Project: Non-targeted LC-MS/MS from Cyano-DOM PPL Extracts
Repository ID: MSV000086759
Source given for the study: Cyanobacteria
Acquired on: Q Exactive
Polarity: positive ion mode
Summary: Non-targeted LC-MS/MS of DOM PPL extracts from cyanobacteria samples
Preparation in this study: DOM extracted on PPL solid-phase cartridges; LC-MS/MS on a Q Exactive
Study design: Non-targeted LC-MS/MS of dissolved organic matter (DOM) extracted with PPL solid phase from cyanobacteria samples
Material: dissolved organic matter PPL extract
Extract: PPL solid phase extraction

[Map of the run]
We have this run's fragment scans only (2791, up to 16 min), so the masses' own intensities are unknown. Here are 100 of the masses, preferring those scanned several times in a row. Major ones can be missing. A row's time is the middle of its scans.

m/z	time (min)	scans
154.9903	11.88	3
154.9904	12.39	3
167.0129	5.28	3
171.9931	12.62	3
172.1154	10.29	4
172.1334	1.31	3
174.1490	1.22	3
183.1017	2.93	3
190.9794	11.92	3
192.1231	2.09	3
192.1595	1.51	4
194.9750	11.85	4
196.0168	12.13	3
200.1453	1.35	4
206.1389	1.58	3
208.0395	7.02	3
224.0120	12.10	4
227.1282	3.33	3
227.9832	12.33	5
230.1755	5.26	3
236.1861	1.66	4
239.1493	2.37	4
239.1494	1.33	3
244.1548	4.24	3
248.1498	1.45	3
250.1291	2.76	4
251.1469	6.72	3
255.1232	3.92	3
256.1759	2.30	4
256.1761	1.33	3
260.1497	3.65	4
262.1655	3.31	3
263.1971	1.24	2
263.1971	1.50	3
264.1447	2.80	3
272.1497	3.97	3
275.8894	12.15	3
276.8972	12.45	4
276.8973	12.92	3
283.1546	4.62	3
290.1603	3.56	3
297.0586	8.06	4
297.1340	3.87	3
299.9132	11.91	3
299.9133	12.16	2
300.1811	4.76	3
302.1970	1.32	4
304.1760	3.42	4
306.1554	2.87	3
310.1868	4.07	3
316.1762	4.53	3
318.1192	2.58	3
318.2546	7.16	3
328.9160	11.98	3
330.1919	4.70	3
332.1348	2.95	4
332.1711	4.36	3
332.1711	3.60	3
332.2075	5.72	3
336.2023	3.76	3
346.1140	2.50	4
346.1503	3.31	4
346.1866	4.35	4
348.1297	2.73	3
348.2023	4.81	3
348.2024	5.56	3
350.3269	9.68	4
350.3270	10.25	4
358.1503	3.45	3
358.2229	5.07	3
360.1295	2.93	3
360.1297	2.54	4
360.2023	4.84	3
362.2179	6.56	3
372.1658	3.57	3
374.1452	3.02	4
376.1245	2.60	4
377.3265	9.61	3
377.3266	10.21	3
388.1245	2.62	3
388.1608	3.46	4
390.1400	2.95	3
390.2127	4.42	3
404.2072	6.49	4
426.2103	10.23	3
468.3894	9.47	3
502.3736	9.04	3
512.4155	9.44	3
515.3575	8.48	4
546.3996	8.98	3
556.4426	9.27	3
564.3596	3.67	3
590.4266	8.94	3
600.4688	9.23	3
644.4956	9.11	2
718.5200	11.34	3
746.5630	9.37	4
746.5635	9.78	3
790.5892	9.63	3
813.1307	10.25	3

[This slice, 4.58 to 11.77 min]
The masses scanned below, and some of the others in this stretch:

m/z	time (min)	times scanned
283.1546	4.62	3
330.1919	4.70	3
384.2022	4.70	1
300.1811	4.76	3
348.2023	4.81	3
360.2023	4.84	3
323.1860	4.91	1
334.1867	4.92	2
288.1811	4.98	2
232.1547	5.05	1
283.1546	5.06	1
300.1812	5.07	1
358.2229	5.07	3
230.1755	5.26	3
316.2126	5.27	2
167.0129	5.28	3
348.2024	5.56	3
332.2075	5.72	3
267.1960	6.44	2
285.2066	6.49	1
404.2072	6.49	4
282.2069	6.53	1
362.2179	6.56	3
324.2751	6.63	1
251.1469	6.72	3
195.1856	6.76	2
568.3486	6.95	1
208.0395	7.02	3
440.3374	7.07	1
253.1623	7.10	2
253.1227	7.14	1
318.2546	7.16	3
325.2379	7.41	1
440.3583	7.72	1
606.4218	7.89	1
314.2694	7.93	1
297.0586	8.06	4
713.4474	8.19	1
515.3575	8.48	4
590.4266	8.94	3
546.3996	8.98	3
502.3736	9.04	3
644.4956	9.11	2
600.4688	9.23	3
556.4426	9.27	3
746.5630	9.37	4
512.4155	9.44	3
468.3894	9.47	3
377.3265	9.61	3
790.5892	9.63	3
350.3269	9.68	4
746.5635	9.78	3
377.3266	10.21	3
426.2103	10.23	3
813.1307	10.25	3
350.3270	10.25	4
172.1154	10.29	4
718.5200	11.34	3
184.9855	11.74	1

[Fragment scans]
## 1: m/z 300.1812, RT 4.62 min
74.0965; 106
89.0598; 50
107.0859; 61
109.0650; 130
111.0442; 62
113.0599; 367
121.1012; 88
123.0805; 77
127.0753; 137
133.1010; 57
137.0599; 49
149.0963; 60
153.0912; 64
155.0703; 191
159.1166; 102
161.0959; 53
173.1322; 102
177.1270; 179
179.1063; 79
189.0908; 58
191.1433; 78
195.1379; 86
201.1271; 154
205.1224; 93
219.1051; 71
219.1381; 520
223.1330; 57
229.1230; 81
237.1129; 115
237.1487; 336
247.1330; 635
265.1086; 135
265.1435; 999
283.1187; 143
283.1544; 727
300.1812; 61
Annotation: The ion is C15H26NO5+. Confidence 1.00.
Peak assignments:
  300.1812: C15H26NO5+ (precursor)
  283.1544: C15H23O5+ (NH3 lost)
  265.1435: C15H21O4+ (H2O + NH3 lost)
  247.1330: C15H19O3+ (2 H2O + NH3 lost)
  237.1487: C14H21O3+ (CH5NO2 lost)
  237.1129: C13H17O4+
  229.1230: C15H17O2+
  223.1330: C13H19O3+ (C2H7NO2 lost)
  219.1381: C14H19O2+
  205.1224: C13H17O2+
  201.1271: C14H17O+
  195.1379: C12H19O2+
  191.1433: C13H19O+
  189.0908: C12H13O2+
  179.1063: C11H15O2+
  177.1270: C12H17O+
  173.1322: C13H17+
  161.0959: C11H13O+
  159.1166: C12H15+
  155.0703: C8H11O3+
  153.0912: C9H13O2+
  149.0963: C10H13O+
  137.0599: C8H9O2+
  133.1010: C10H13+
  127.0753: C7H11O2+
  123.0805: C8H11O+
  121.1012: C9H13+
  113.0599: C6H9O2+
  111.0442: C6H7O2+
  109.0650: C7H9O+
  107.0859: C8H11+
  89.0598: C4H9O2+

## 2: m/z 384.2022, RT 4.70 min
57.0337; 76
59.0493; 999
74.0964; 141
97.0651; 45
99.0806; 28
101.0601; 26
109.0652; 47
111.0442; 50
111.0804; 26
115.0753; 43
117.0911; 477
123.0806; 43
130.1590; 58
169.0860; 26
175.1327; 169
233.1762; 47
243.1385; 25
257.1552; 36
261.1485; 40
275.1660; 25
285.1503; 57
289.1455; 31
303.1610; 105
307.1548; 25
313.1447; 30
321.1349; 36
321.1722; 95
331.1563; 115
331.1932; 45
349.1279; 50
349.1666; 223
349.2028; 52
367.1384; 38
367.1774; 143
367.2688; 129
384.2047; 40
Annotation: Likely formula C19H26O7 ([M+NH4]+, ion C19H30NO7+). Confidence 0.88.
Peak assignments:
  384.2047: C19H30NO7+ (precursor)
  367.1774: C19H27O7+ (NH3 lost)
  349.1666: C19H25O6+ (H2O + NH3 lost)
  331.1563: C19H23O5+ (2 H2O + NH3 lost)
  303.1610: C18H23O4+
  285.1503: C18H21O3+
  261.1485: C16H21O3+
  233.1762: C12H25O4+
  175.1327: C9H19O3+
  123.0806: C8H11O+
  117.0911: C6H13O2+
  115.0753: C6H11O2+
  111.0442: C6H7O2+
  109.0652: C7H9O+
  97.0651: C6H9O+
  59.0493: C3H7O+
  57.0337: C3H5O+

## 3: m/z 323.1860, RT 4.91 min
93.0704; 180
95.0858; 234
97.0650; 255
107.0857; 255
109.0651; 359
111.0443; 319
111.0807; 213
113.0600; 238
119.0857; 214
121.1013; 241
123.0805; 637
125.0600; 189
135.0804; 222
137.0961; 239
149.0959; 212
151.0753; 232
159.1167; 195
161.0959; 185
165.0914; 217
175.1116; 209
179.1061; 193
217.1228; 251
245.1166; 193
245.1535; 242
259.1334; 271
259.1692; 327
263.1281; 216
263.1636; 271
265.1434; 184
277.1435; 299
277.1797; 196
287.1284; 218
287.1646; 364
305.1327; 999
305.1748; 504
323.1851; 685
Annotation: The ion is C18H27O5+. Confidence 0.99.
Peak assignments:
  323.1851: C18H27O5+ (precursor)
  305.1748: C18H25O4+ (H2O lost)
  287.1646: C18H23O3+ (2 H2O lost)
  277.1797: C17H25O3+ (CH2O2 lost)
  277.1435: C16H21O4+ (C2H6O lost)
  265.1434: C15H21O4+ (C3H6O lost)
  263.1636: C16H23O3+ (C2H4O2 lost)
  263.1281: C15H19O4+ (C3H8O lost)
  259.1692: C17H23O2+ (CH2O2 + H2O lost)
  259.1334: C16H19O3+
  245.1535: C16H21O2+ (C2H6O3 lost)
  245.1166: C15H17O3+
  217.1228: C14H17O2+
  179.1061: C11H15O2+
  175.1116: C12H15O+
  165.0914: C10H13O2+
  161.0959: C11H13O+
  159.1167: C12H15+
  151.0753: C9H11O2+
  149.0959: C10H13O+
  137.0961: C9H13O+
  135.0804: C9H11O+
  125.0600: C7H9O2+
  123.0805: C8H11O+
  121.1013: C9H13+
  119.0857: C9H11+
  113.0600: C6H9O2+
  111.0807: C7H11O+
  111.0443: C6H7O2+
  109.0651: C7H9O+
  107.0857: C8H11+
  97.0650: C6H9O+
  95.0858: C7H11+
  93.0704: C7H9+

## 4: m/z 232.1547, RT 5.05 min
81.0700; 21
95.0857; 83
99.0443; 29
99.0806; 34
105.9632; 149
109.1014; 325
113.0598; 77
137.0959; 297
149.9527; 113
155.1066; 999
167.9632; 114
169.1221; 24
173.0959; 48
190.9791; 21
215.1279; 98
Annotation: Likely formula C11H18O4 ([M+NH4]+, ion C11H22NO4+). Confidence 0.98.
Structure candidates for C11H18O4 [M+NH4]+, most likely first:
  0.06 COC(=O)C1(C)CC(CC(C)C)C(=O)O1 (in silico)
  0.04 COC(=O)C1(CC(C)C)OC12CCOC2
  0.90 something else
Peak assignments:
  215.1279: C11H19O4+ (NH3 lost)
  155.1066: C9H15O2+ (C2H7NO2 lost)
  137.0959: C9H13O+
  113.0598: C6H9O2+
  109.1014: C8H13+
  95.0857: C7H11+

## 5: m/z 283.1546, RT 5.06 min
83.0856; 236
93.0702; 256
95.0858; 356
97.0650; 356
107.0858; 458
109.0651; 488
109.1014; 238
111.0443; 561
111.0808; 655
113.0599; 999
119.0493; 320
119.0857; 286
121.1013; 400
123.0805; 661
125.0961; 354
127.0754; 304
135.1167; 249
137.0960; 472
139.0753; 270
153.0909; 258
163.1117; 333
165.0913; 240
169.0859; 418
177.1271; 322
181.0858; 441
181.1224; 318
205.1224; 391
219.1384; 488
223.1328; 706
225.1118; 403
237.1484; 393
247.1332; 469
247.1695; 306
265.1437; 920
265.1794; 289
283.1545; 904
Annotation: The ion is C15H23O5+. Confidence 1.00.
Peak assignments:
  283.1545: C15H23O5+ (precursor)
  265.1437: C15H21O4+ (H2O lost)
  247.1332: C15H19O3+ (2 H2O lost)
  237.1484: C14H21O3+ (CH2O2 lost)
  225.1118: C12H17O4+ (C3H6O lost)
  223.1328: C13H19O3+ (C2H4O2 lost)
  219.1384: C14H19O2+ (CH2O2 + H2O lost)
  205.1224: C13H17O2+ (C2H6O3 lost)
  181.1224: C11H17O2+
  181.0858: C10H13O3+
  177.1271: C12H17O+
  169.0859: C9H13O3+
  165.0913: C10H13O2+
  163.1117: C11H15O+
  153.0909: C9H13O2+
  139.0753: C8H11O2+
  137.0960: C9H13O+
  135.1167: C10H15+
  127.0754: C7H11O2+
  125.0961: C8H13O+
  123.0805: C8H11O+
  121.1013: C9H13+
  119.0857: C9H11+
  119.0493: C8H7O+
  113.0599: C6H9O2+
  111.0808: C7H11O+
  111.0443: C6H7O2+
  109.1014: C8H13+
  109.0651: C7H9O+
  107.0858: C8H11+
  97.0650: C6H9O+
  95.0858: C7H11+
  93.0702: C7H9+
  83.0856: C6H11+

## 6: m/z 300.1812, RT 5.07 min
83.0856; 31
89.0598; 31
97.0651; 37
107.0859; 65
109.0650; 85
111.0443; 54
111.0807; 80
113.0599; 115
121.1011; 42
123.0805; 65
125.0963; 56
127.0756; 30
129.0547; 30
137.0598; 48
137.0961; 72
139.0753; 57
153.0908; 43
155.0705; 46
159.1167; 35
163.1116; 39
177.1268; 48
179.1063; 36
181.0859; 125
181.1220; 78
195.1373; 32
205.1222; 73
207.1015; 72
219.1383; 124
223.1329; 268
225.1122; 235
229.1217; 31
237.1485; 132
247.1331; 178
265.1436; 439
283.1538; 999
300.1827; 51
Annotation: Likely formula C15H22O5 ([M+NH4]+, ion C15H26NO5+). Confidence 0.98.
Peak assignments:
  300.1827: C15H26NO5+ (precursor)
  283.1538: C15H23O5+ (NH3 lost)
  265.1436: C15H21O4+ (H2O + NH3 lost)
  247.1331: C15H19O3+ (2 H2O + NH3 lost)
  237.1485: C14H21O3+ (CH5NO2 lost)
  225.1122: C12H17O4+ (C3H9NO lost)
  223.1329: C13H19O3+ (C2H7NO2 lost)
  219.1383: C14H19O2+
  207.1015: C12H15O3+
  205.1222: C13H17O2+
  181.1220: C11H17O2+
  181.0859: C10H13O3+
  177.1268: C12H17O+
  155.0705: C8H11O3+
  153.0908: C9H13O2+
  139.0753: C8H11O2+
  137.0961: C9H13O+
  137.0598: C8H9O2+
  125.0963: C8H13O+
  123.0805: C8H11O+
  121.1011: C9H13+
  113.0599: C6H9O2+
  111.0807: C7H11O+
  111.0443: C6H7O2+
  109.0650: C7H9O+
  107.0859: C8H11+

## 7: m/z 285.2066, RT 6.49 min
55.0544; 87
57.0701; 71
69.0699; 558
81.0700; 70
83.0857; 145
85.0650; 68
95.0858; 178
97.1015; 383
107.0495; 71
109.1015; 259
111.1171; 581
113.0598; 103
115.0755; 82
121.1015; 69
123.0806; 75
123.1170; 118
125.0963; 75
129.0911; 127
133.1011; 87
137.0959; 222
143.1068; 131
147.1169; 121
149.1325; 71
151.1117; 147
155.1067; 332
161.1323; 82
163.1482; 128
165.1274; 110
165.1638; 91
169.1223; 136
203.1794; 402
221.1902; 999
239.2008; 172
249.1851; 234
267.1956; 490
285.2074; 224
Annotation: The ion is C16H29O4+. Confidence 0.99.
Peak assignments:
  285.2074: C16H29O4+ (precursor)
  267.1956: C16H27O3+ (H2O lost)
  249.1851: C16H25O2+ (2 H2O lost)
  239.2008: C15H27O2+ (CH2O2 lost)
  221.1902: C15H25O+ (CH2O2 + H2O lost)
  203.1794: C15H23+
  169.1223: C10H17O2+
  165.1638: C12H21+
  165.1274: C11H17O+
  163.1482: C12H19+
  155.1067: C9H15O2+
  151.1117: C10H15O+
  149.1325: C11H17+
  147.1169: C11H15+
  143.1068: C8H15O2+
  137.0959: C9H13O+
  133.1011: C10H13+
  129.0911: C7H13O2+
  125.0963: C8H13O+
  123.1170: C9H15+
  123.0806: C8H11O+
  121.1015: C9H13+
  115.0755: C6H11O2+
  113.0598: C6H9O2+
  111.1171: C8H15+
  109.1015: C8H13+
  107.0495: C7H7O+
  97.1015: C7H13+
  95.0858: C7H11+
  85.0650: C5H9O+
  83.0857: C6H11+
  81.0700: C6H9+
  69.0699: C5H9+
  57.0701: C4H9+
  55.0544: C4H7+

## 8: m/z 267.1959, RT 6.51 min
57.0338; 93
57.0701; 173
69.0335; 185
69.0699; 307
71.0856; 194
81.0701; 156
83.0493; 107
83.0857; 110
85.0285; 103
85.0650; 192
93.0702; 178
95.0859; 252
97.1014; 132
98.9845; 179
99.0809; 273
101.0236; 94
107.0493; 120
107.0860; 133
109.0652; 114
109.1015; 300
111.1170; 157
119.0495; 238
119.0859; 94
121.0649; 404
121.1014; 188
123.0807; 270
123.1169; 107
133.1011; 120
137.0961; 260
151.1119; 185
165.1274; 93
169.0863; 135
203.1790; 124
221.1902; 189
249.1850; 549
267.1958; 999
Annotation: The ion is C16H27O3+. Confidence 1.00.
Peak assignments:
  267.1958: C16H27O3+ (precursor)
  249.1850: C16H25O2+ (H2O lost)
  221.1902: C15H25O+ (CH2O2 lost)
  203.1790: C15H23+ (CH2O2 + H2O lost)
  169.0863: C9H13O3+ (C7H14 lost)
  165.1274: C11H17O+
  151.1119: C10H15O+
  137.0961: C9H13O+
  133.1011: C10H13+
  123.1169: C9H15+
  123.0807: C8H11O+
  121.1014: C9H13+
  121.0649: C8H9O+
  119.0859: C9H11+
  119.0495: C8H7O+
  111.1170: C8H15+
  109.1015: C8H13+
  109.0652: C7H9O+
  107.0860: C8H11+
  107.0493: C7H7O+
  101.0236: C4H5O3+
  99.0809: C6H11O+
  97.1014: C7H13+
  95.0859: C7H11+
  93.0702: C7H9+
  85.0650: C5H9O+
  85.0285: C4H5O2+
  83.0857: C6H11+
  83.0493: C5H7O+
  81.0701: C6H9+
  71.0856: C5H11+
  69.0699: C5H9+
  69.0335: C4H5O+
  57.0701: C4H9+
  57.0338: C3H5O+

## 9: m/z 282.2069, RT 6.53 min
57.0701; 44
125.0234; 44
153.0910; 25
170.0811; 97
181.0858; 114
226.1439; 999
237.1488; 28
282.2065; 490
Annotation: Likely formula C16H27NO3 ([M+H]+, ion C16H28NO3+). Confidence 0.97.
Peak assignments:
  282.2065: C16H28NO3+ (precursor)
  226.1439: C12H20NO3+ (C4H8 lost)
  181.0858: C10H13O3+
  170.0811: C8H12NO3+
  125.0234: C6H5O3+
  57.0701: C4H9+

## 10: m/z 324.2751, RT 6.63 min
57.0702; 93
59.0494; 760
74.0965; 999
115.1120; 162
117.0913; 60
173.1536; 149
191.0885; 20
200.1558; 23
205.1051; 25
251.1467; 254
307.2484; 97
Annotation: The ion is C16H38NO5+. Confidence 0.98. Likely class: Organooxygen compounds.
Peak assignments:
  307.2484: C16H35O5+ (NH3 lost)
  173.1536: C10H21O2+
  117.0913: C6H13O2+
  115.1120: C7H15O+
  59.0494: C3H7O+
  57.0702: C4H9+

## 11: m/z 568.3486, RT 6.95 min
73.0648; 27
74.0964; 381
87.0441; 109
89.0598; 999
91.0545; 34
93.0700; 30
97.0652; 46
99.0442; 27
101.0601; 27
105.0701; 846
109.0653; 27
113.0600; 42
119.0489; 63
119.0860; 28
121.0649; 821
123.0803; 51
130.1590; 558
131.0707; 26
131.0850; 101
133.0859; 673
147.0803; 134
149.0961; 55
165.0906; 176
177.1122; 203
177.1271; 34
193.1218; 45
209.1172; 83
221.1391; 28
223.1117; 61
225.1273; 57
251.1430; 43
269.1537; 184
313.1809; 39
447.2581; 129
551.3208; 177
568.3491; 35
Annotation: The ion is C30H50NO9+. Confidence 0.92.
Peak assignments:
  568.3491: C30H50NO9+ (precursor)
  551.3208: C30H47O9+ (NH3 lost)
  447.2581: C22H39O9+
  269.1537: C18H21O2+
  251.1430: C18H19O+
  225.1273: C16H17O+
  223.1117: C16H15O+
  209.1172: C12H17O3+
  193.1218: C12H17O2+
  177.1122: C8H17O4+
  165.0906: C10H13O2+
  149.0961: C10H13O+
  147.0803: C10H11O+
  133.0859: C6H13O3+
  131.0850: C10H11+
  123.0803: C8H11O+
  121.0649: C8H9O+
  119.0489: C8H7O+
  113.0600: C6H9O2+
  105.0701: C8H9+
  97.0652: C6H9O+
  89.0598: C4H9O2+
  87.0441: C4H7O2+

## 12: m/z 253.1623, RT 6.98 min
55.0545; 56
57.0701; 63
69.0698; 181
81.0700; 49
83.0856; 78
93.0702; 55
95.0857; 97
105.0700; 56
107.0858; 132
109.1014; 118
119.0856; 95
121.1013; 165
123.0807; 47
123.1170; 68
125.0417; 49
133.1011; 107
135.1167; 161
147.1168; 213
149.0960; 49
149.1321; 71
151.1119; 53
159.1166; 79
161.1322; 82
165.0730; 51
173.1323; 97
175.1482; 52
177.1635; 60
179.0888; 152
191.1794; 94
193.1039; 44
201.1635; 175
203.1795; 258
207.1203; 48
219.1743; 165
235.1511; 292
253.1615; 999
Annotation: Tentative composition C15H25OS+. Confidence 0.80.
Peak assignments:
  253.1615: C15H25OS+ (precursor)
  235.1511: C15H23S+ (H2O lost)
  219.1743: C15H23O+ (H2S lost)
  207.1203: C13H19S+ (C2H6O lost)
  203.1795: C15H23+ (H2OS lost)
  201.1635: C15H21+
  193.1039: C12H17S+ (C3H8O lost)
  191.1794: C14H23+ (CH2OS lost)
  179.0888: C11H15S+ (C4H10O lost)
  177.1635: C13H21+ (C2H4OS lost)
  175.1482: C13H19+ (C2H6OS lost)
  173.1323: C13H17+
  165.0730: C10H13S+ (C5H12O lost)
  161.1322: C12H17+ (C3H8OS lost)
  159.1166: C12H15+
  151.1119: C10H15O+
  149.1321: C11H17+
  149.0960: C10H13O+
  147.1168: C11H15+
  135.1167: C10H15+
  133.1011: C10H13+
  125.0417: C7H9S+
  123.1170: C9H15+
  123.0807: C8H11O+
  121.1013: C9H13+
  119.0856: C9H11+
  109.1014: C8H13+
  107.0858: C8H11+
  105.0700: C8H9+
  95.0857: C7H11+
  93.0702: C7H9+
  83.0856: C6H11+
  81.0700: C6H9+
  69.0698: C5H9+
  57.0701: C4H9+
  55.0545: C4H7+

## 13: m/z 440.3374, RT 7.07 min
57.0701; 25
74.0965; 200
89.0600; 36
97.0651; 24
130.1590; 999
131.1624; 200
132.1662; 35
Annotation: By mass alone: 130.1590 C8H20N+, 74.0965 C4H12N+. Ranked ion formulas (unconfirmed): C25H46NO5+, score 0.76. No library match.

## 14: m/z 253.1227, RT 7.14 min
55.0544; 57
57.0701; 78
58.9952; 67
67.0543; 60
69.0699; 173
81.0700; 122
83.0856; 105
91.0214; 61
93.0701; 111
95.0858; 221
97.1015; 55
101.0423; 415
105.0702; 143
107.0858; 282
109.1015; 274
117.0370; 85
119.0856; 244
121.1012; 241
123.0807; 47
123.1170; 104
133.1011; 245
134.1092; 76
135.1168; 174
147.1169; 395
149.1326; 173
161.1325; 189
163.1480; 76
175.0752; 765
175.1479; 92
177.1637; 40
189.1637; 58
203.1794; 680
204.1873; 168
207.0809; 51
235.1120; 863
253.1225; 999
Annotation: Likely formula C17H16O2 ([M+H]+, ion C17H17O2+). Confidence 0.96.
Peak assignments:
  253.1225: C17H17O2+ (precursor)
  235.1120: C17H15O+ (H2O lost)
  207.0809: C15H11O+ (C2H6O lost)
  175.0752: C11H11O2+ (C6H6 lost)
  133.1011: C10H13+
  123.0807: C8H11O+
  121.1012: C9H13+
  119.0856: C9H11+
  107.0858: C8H11+
  105.0702: C8H9+
  95.0858: C7H11+
  93.0701: C7H9+
  83.0856: C6H11+
  81.0700: C6H9+
  69.0699: C5H9+
  67.0543: C5H7+
  57.0701: C4H9+
  55.0544: C4H7+

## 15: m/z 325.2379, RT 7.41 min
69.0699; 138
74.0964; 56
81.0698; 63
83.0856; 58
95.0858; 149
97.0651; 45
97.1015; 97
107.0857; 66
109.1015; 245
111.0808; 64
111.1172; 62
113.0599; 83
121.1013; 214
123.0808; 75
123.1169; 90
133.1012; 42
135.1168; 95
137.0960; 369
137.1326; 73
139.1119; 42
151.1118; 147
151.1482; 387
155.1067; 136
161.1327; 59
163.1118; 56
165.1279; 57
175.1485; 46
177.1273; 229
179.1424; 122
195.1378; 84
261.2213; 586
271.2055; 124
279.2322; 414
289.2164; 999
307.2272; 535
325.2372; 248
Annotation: The ion is C19H33O4+. Confidence 0.98.
Peak assignments:
  325.2372: C19H33O4+ (precursor)
  307.2272: C19H31O3+ (H2O lost)
  289.2164: C19H29O2+ (2 H2O lost)
  279.2322: C18H31O2+ (CH2O2 lost)
  271.2055: C19H27O+ (3 H2O lost)
  261.2213: C18H29O+ (CH2O2 + H2O lost)
  195.1378: C12H19O2+
  179.1424: C12H19O+
  177.1273: C12H17O+
  175.1485: C13H19+
  165.1279: C11H17O+
  163.1118: C11H15O+
  161.1327: C12H17+
  155.1067: C9H15O2+
  151.1482: C11H19+
  151.1118: C10H15O+
  139.1119: C9H15O+
  137.1326: C10H17+
  137.0960: C9H13O+
  135.1168: C10H15+
  133.1012: C10H13+
  123.1169: C9H15+
  123.0808: C8H11O+
  121.1013: C9H13+
  113.0599: C6H9O2+
  111.1172: C8H15+
  111.0808: C7H11O+
  109.1015: C8H13+
  107.0857: C8H11+
  97.1015: C7H13+
  97.0651: C6H9O+
  95.0858: C7H11+
  83.0856: C6H11+
  81.0698: C6H9+
  69.0699: C5H9+

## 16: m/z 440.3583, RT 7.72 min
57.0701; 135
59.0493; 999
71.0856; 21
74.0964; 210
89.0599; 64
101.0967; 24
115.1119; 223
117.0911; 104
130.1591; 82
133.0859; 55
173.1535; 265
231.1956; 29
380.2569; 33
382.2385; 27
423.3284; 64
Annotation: The ion is C22H50NO7+. Confidence 0.97. Likely class: Organooxygen compounds.
Peak assignments:
  173.1535: C10H21O2+
  133.0859: C6H13O3+
  117.0911: C6H13O2+
  115.1119: C7H15O+
  89.0599: C4H9O2+
  59.0493: C3H7O+
  57.0701: C4H9+

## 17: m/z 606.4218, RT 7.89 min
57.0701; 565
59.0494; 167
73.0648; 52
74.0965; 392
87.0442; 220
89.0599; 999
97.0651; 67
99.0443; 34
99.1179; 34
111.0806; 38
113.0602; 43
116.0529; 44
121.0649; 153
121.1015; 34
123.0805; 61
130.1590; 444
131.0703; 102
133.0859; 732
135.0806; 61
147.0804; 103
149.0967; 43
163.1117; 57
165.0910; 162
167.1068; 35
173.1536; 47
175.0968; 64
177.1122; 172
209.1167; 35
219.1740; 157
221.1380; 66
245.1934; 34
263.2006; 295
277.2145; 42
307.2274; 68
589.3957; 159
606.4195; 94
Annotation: The ion is C31H60NO10+. Confidence 1.00.
Peak assignments:
  606.4195: C31H60NO10+ (precursor)
  589.3957: C31H57O10+ (NH3 lost)
  307.2274: C19H31O3+
  263.2006: C17H27O2+
  221.1380: C10H21O5+
  219.1740: C15H23O+
  177.1122: C8H17O4+
  175.0968: C8H15O4+
  173.1536: C10H21O2+
  165.0910: C10H13O2+
  163.1117: C11H15O+
  149.0967: C10H13O+
  147.0804: C10H11O+
  135.0806: C9H11O+
  133.0859: C6H13O3+
  131.0703: C6H11O3+
  123.0805: C8H11O+
  121.0649: C8H9O+
  113.0602: C6H9O2+
  97.0651: C6H9O+
  89.0599: C4H9O2+
  87.0442: C4H7O2+
  73.0648: C4H9O+
  59.0494: C3H7O+
  57.0701: C4H9+

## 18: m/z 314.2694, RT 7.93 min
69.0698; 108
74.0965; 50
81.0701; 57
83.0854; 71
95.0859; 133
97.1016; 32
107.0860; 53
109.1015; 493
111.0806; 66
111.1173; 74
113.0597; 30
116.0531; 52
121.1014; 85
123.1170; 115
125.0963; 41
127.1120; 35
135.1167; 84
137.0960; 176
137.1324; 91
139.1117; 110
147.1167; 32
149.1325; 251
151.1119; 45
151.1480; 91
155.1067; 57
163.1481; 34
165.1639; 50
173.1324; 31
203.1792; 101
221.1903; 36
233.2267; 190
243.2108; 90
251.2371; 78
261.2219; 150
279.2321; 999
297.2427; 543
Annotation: The ion is C18H36NO3+. Confidence 1.00.
Peak assignments:
  297.2427: C18H33O3+ (NH3 lost)
  279.2321: C18H31O2+ (H2O + NH3 lost)
  261.2219: C18H29O+ (2 H2O + NH3 lost)
  251.2371: C17H31O+ (CH5NO2 lost)
  243.2108: C18H27+
  233.2267: C17H29+
  203.1792: C15H23+
  165.1639: C12H21+
  155.1067: C9H15O2+
  151.1480: C11H19+
  151.1119: C10H15O+
  149.1325: C11H17+
  139.1117: C9H15O+
  137.1324: C10H17+
  137.0960: C9H13O+
  135.1167: C10H15+
  125.0963: C8H13O+
  123.1170: C9H15+
  121.1014: C9H13+
  111.1173: C8H15+
  111.0806: C7H11O+
  109.1015: C8H13+
  107.0860: C8H11+
  95.0859: C7H11+
  83.0854: C6H11+
  81.0701: C6H9+
  69.0698: C5H9+

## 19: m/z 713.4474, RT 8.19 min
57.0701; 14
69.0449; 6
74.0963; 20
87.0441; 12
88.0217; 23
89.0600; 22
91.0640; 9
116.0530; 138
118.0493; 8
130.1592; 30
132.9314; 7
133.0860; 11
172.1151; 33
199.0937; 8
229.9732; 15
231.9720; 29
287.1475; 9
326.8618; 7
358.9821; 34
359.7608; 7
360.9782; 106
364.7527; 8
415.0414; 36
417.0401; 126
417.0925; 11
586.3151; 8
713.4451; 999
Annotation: The ion is C36H66NaO12+. Another ion of the same compound would help confirm this.

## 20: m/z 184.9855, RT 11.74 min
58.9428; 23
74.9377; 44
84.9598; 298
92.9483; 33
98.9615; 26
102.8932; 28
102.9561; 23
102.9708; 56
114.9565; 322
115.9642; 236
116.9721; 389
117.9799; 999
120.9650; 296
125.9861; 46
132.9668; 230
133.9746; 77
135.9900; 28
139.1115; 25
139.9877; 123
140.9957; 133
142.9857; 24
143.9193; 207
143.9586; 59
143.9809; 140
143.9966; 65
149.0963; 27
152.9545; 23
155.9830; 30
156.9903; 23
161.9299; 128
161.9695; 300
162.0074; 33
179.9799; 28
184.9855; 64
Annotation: Likely inorganic or metal-containing ion. Confidence 0.80.

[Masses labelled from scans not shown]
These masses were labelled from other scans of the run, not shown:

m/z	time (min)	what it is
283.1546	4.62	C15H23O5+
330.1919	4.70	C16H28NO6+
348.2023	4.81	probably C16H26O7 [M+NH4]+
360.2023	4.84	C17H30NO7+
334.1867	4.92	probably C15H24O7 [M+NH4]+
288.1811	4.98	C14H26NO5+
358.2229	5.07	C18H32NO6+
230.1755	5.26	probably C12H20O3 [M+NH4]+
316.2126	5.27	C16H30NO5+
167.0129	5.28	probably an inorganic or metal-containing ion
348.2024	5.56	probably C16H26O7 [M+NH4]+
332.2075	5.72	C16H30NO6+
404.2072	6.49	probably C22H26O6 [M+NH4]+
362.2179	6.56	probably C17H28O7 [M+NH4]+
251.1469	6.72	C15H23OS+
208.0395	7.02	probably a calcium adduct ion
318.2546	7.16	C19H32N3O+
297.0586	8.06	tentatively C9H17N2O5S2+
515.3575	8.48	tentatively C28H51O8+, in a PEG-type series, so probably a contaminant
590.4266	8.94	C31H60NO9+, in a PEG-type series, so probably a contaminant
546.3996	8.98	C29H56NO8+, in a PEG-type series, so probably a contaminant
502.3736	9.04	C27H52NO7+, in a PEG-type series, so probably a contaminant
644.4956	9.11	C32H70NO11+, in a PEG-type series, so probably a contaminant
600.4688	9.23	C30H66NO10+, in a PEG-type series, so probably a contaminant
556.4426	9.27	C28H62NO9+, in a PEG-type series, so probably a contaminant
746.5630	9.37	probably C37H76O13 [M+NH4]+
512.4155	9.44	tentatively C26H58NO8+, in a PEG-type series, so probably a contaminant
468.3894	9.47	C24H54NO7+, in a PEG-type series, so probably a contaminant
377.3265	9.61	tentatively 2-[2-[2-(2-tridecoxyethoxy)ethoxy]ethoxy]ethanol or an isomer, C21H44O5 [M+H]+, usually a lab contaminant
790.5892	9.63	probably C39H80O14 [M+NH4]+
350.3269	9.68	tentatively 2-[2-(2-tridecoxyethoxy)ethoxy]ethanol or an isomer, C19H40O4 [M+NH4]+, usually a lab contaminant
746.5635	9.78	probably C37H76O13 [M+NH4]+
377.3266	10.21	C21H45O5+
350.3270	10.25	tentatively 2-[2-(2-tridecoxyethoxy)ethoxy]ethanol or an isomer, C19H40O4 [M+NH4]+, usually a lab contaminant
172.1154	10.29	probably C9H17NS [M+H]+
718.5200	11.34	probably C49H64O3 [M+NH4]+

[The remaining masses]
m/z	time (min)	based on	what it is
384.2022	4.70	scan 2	probably C19H26O7 [M+NH4]+
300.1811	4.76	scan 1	C15H26NO5+, in a PEG-type series, so probably a contaminant
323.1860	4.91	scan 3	C18H27O5+
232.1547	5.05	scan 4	probably C11H18O4 [M+NH4]+
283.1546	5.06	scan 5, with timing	probably [M+H]+ of the molecule that gives 300.1812 (C15H22O5), in a PEG-type series, so probably a contaminant
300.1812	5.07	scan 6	probably C15H22O5 [M+NH4]+, in a PEG-type series, so probably a contaminant
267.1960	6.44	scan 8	C16H27O3+
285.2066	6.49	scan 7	C16H29O4+
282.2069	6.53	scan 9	probably C16H27NO3 [M+H]+
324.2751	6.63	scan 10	C16H38NO5+
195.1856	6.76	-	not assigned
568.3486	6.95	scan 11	C30H50NO9+, in a PEG-type series, so probably a contaminant
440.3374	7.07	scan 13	not assigned
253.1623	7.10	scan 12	tentatively C15H25OS+
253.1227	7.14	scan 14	probably C17H16O2 [M+H]+
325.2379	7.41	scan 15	C19H33O4+
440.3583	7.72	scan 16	C22H50NO7+
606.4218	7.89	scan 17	C31H60NO10+
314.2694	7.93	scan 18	C18H36NO3+
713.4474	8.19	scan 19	probably C36H66NaO12+
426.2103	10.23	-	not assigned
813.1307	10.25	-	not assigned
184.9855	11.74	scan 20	probably an inorganic or metal-containing ion

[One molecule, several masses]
- At 5.07 min, 2 masses probably come from one molecule, C15H22O5, in a PEG-type series, so probably a contaminant: 300.1812 [M+NH4]+ and 283.1546 [M+H]+.